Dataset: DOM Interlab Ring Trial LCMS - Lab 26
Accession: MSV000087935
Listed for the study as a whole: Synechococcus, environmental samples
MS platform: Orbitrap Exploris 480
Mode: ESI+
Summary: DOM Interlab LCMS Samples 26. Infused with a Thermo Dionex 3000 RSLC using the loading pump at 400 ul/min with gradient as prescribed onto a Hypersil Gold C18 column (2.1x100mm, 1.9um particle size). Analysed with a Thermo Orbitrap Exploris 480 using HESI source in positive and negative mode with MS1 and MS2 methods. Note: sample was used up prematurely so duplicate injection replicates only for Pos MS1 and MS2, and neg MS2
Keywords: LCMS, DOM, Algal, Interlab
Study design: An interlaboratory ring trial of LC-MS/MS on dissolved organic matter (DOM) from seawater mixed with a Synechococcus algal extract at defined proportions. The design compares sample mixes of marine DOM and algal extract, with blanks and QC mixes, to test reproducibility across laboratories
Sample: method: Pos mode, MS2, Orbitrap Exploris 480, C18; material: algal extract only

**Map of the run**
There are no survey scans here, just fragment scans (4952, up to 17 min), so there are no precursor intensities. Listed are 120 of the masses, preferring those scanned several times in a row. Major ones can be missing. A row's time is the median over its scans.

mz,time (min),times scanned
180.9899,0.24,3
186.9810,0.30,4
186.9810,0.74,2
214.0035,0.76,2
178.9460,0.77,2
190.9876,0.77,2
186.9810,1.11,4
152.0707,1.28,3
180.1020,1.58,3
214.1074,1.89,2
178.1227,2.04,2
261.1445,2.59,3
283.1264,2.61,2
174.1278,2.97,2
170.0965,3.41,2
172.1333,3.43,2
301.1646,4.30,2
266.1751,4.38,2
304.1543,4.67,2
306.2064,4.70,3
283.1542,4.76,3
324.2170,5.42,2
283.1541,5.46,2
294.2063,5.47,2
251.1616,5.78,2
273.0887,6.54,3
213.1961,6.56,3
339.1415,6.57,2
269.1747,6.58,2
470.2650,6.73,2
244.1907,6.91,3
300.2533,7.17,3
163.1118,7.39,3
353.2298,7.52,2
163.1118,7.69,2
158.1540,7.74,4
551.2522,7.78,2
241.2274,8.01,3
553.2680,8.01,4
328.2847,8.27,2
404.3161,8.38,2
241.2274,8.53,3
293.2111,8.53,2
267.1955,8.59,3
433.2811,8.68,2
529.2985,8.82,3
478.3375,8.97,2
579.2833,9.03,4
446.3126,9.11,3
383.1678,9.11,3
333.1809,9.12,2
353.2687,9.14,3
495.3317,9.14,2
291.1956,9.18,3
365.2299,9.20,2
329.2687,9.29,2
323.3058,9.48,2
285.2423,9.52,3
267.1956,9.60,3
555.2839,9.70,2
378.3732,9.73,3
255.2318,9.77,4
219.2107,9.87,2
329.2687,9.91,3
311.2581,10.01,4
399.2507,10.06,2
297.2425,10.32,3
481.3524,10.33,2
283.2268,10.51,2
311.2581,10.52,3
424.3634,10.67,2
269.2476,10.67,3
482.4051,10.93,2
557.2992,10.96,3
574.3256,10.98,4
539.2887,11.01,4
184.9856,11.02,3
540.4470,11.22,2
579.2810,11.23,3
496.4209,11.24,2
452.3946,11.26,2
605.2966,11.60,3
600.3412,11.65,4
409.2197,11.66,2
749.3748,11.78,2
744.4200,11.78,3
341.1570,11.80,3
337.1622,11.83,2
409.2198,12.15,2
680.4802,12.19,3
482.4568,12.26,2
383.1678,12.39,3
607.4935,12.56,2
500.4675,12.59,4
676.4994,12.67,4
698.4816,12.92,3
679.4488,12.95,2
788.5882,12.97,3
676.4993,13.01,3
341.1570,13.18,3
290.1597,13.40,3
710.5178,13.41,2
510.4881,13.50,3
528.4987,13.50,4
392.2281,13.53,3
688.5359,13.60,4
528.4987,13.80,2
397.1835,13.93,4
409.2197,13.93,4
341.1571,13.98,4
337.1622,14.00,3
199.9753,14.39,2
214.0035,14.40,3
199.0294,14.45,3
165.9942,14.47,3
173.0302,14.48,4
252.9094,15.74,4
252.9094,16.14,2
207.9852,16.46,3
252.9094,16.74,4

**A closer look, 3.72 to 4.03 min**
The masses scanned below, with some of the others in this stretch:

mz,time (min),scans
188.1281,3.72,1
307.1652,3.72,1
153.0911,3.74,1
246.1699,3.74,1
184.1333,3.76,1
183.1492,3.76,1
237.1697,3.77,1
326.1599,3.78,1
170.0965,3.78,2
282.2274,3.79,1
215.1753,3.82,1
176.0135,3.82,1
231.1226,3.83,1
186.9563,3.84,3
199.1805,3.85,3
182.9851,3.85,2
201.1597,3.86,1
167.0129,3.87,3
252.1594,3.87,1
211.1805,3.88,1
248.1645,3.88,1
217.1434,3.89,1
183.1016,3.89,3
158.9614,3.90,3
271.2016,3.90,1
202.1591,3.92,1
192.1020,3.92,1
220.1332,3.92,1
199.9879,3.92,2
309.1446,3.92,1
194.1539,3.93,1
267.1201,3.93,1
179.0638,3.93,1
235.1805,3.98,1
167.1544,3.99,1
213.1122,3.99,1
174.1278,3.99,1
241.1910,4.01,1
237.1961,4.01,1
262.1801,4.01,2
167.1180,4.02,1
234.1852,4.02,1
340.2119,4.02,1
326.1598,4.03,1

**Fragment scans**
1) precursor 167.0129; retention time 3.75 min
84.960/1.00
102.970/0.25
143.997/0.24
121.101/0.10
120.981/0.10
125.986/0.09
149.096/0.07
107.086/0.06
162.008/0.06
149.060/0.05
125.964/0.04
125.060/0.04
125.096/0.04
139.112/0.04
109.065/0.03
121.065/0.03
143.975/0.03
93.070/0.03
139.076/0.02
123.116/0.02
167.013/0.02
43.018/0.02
Reads as inorganic or metal-containing ion.

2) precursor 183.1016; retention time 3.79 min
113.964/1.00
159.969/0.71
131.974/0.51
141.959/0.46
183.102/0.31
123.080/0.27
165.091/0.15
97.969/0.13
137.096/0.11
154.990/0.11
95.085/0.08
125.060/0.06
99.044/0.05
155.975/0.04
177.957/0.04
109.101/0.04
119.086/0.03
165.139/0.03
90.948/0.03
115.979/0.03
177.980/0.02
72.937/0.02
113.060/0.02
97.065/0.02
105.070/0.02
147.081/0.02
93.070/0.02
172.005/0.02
Ion formula C10H15O3+; adduct and structure open. A better scan would help confirm this. Much of the strong signal is not assigned to this ion.

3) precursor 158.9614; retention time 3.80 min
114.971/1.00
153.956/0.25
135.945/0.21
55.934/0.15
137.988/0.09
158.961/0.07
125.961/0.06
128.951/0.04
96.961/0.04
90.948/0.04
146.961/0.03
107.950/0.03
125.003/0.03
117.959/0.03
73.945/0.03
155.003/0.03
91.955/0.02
Reads as salt cluster ion.

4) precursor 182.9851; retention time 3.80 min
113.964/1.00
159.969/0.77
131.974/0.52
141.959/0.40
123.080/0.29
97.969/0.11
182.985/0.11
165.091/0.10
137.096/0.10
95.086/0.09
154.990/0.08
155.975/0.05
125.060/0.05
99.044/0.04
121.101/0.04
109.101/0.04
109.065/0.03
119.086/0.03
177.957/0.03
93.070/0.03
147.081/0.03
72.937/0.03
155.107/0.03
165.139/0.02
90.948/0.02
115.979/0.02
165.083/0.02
Reads as inorganic or metal-containing ion. A better scan would help confirm this.

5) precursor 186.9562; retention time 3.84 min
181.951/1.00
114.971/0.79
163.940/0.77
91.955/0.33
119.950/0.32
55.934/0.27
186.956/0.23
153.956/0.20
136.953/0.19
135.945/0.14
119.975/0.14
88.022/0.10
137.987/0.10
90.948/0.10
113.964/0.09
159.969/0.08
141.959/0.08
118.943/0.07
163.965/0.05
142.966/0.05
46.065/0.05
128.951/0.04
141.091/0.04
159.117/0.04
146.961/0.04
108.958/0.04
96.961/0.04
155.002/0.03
Reads as inorganic or metal-containing ion.

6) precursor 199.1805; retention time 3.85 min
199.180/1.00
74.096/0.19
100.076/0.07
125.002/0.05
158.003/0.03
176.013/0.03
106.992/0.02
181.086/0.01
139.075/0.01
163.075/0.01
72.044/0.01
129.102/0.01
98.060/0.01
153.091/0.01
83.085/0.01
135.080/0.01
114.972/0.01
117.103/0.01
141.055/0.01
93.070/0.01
[M+H]+ of C11H22N2O; a weak lead is 3-cyclohexyl-1,1-diethylurea, CCN(CC)C(=O)NC1CCCCC1 or something close to it. Class: Organic carbonic acids and derivatives.
Assigned peaks: 72.044 = C3H6NO+; 74.096 = C4H12N+; 100.076 = C5H10NO+; 199.180 = C11H23N2O+ precursor
Chance of each structure for C11H22N2O [M+H]+: 0.47 3-cyclohexyl-1,1-diethylurea, CCN(CC)C(=O)NC1CCCCC1; 0.53 not listed

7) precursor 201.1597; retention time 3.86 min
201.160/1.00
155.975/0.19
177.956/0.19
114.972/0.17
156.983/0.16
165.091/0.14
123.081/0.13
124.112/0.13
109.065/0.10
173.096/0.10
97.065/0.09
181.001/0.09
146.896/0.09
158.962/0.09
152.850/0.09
Best ion formula, uncertain: C10H21N2O2+. This ion alone may not settle the call.

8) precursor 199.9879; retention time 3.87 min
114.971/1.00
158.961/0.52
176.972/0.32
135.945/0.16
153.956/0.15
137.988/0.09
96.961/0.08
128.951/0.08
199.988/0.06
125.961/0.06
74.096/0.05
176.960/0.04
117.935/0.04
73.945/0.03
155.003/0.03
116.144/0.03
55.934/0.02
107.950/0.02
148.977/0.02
Reads as inorganic or metal-containing ion.

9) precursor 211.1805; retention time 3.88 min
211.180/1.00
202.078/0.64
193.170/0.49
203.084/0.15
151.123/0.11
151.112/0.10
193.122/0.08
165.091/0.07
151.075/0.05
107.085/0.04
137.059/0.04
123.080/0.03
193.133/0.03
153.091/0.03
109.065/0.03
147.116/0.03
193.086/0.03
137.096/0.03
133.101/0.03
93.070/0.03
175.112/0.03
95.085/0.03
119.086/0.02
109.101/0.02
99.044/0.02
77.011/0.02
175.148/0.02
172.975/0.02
Ion formula C12H23N2O+; adduct and structure open. This ion alone may not settle the call.

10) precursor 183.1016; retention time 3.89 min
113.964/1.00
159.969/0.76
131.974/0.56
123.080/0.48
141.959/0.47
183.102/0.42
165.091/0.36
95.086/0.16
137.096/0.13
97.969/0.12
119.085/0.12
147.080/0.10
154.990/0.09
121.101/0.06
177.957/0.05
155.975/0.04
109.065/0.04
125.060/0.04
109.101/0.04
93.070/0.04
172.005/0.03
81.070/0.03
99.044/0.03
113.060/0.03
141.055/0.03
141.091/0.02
Ion formula C10H15O3+; adduct and structure open. A better scan would help confirm this. Much of the strong signal is not assigned to this ion.

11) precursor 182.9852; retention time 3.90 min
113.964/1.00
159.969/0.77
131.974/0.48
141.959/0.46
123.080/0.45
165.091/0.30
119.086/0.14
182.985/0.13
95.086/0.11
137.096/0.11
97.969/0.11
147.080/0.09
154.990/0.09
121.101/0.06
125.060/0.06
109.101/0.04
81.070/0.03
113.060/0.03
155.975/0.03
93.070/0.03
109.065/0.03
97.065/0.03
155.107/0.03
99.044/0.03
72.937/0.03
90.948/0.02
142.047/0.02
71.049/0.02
Reads as inorganic or metal-containing ion. A better scan would help confirm this.

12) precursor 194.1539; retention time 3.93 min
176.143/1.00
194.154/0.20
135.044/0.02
Likely formula C12H19NO ([M+H]+, ion C12H20NO+).
Assigned peaks: 176.143 = C12H18N+; 194.154 = C12H20NO+ precursor
Chance of each structure for C12H19NO [M+H]+: 0.29 Etafedrine, CCN(C)C(C)C(O)c1ccccc1; 0.06 2-(methylamino)-1-(4-propan-2-ylphenyl)ethanol, CNCC(O)c1ccc(C(C)C)cc1; 0.03 2-(butylamino)-1-phenylethanol, CCCCNCC(O)c1ccccc1; 0.62 not listed

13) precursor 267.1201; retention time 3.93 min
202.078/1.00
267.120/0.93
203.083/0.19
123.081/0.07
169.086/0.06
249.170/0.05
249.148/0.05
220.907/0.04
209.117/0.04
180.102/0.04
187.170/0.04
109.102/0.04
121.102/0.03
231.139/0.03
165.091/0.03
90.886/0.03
Best ion formula, uncertain: C12H20NaO5+.

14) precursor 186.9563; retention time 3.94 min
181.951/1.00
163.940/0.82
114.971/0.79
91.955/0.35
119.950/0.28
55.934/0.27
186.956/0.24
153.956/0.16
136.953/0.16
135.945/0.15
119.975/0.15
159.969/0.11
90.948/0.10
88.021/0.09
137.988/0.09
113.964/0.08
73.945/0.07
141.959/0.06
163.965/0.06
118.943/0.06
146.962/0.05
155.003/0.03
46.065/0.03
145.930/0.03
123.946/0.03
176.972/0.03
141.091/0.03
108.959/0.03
Reads as inorganic or metal-containing ion.

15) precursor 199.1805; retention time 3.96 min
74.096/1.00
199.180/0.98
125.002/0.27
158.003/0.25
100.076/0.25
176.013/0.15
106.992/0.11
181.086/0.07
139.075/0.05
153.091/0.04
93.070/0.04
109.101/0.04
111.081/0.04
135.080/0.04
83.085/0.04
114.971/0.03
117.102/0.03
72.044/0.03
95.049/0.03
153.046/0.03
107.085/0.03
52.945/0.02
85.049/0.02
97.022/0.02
[M+H]+ of C11H22N2O; a weak lead is 3-cyclohexyl-1,1-diethylurea, CCN(CC)C(=O)NC1CCCCC1 or something close to it. Class: Organic carbonic acids and derivatives.
Assigned peaks: 74.096 = C4H12N+; 93.070 = C7H9+; 100.076 = C5H10NO+; 199.180 = C11H23N2O+ precursor
Chance of each structure for C11H22N2O [M+H]+: 0.47 3-cyclohexyl-1,1-diethylurea, CCN(CC)C(=O)NC1CCCCC1; 0.53 not listed

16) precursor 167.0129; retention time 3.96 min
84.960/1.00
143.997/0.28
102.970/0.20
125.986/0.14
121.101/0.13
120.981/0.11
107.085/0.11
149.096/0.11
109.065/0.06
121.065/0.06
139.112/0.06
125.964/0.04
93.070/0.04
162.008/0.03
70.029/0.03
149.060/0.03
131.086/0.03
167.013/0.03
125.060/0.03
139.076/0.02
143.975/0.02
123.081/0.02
Reads as inorganic or metal-containing ion.

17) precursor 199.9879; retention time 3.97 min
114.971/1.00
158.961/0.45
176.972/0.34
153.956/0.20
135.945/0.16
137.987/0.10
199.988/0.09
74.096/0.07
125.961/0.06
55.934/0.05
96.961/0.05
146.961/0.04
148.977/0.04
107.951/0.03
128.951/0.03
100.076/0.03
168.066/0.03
Reads as inorganic or metal-containing ion.

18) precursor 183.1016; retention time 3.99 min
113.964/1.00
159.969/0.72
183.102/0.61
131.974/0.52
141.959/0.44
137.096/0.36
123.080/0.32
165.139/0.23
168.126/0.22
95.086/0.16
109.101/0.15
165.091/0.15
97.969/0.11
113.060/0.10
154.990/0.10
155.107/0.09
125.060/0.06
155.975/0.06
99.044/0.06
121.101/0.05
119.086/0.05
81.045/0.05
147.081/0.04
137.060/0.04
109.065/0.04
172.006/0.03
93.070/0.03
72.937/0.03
Ion formula C10H15O3+; adduct and structure open. A better scan would help confirm this. Much of the strong signal is not assigned to this ion.

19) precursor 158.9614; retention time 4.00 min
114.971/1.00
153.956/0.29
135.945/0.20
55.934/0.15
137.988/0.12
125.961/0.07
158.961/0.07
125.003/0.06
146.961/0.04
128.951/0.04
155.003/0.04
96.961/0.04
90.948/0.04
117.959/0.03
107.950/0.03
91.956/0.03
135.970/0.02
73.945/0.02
Reads as salt cluster ion.

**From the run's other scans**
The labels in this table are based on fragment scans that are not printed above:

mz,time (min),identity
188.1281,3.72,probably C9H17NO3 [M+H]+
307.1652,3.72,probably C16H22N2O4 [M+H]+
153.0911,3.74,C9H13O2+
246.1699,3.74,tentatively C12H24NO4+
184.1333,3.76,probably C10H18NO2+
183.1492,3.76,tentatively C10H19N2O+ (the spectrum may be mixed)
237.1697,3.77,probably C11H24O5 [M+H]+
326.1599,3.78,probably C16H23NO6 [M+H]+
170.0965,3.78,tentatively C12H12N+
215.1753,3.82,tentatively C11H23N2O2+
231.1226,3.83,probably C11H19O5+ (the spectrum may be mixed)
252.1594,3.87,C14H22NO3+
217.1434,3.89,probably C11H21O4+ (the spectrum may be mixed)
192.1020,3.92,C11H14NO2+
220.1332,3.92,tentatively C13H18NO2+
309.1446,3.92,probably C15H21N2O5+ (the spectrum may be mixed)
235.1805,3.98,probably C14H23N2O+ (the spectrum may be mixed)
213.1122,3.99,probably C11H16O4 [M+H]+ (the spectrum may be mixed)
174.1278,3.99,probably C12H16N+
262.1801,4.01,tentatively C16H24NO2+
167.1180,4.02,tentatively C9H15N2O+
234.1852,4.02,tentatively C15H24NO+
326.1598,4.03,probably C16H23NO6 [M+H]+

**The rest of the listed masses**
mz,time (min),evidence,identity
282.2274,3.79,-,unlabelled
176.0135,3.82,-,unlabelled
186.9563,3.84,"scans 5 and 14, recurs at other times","probably an inorganic or metal-containing ion (perhaps background, or a peak's tail)"
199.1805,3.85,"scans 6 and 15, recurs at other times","tentatively 3-cyclohexyl-1,1-diethylurea or an isomer, C11H22N2O [M+H]+ (perhaps background, or a peak's tail)"
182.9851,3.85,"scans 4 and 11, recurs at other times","probably an inorganic or metal-containing ion (perhaps background, or a peak's tail)"
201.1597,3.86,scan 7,tentatively C10H21N2O2+
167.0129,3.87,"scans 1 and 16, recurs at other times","probably an inorganic or metal-containing ion (perhaps background, or a peak's tail)"
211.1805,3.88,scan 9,probably C12H23N2O+
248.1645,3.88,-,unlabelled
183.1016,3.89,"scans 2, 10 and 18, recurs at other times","probably C10H15O3+ (the spectrum may be mixed) (perhaps background, or a peak's tail)"
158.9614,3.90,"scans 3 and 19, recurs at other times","probably a salt cluster ion (perhaps background, or a peak's tail)"
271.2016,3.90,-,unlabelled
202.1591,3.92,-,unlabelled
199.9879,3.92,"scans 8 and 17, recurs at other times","probably an inorganic or metal-containing ion (perhaps background, or a peak's tail)"
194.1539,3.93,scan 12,probably C12H19NO [M+H]+
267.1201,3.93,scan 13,tentatively C12H20NaO5+
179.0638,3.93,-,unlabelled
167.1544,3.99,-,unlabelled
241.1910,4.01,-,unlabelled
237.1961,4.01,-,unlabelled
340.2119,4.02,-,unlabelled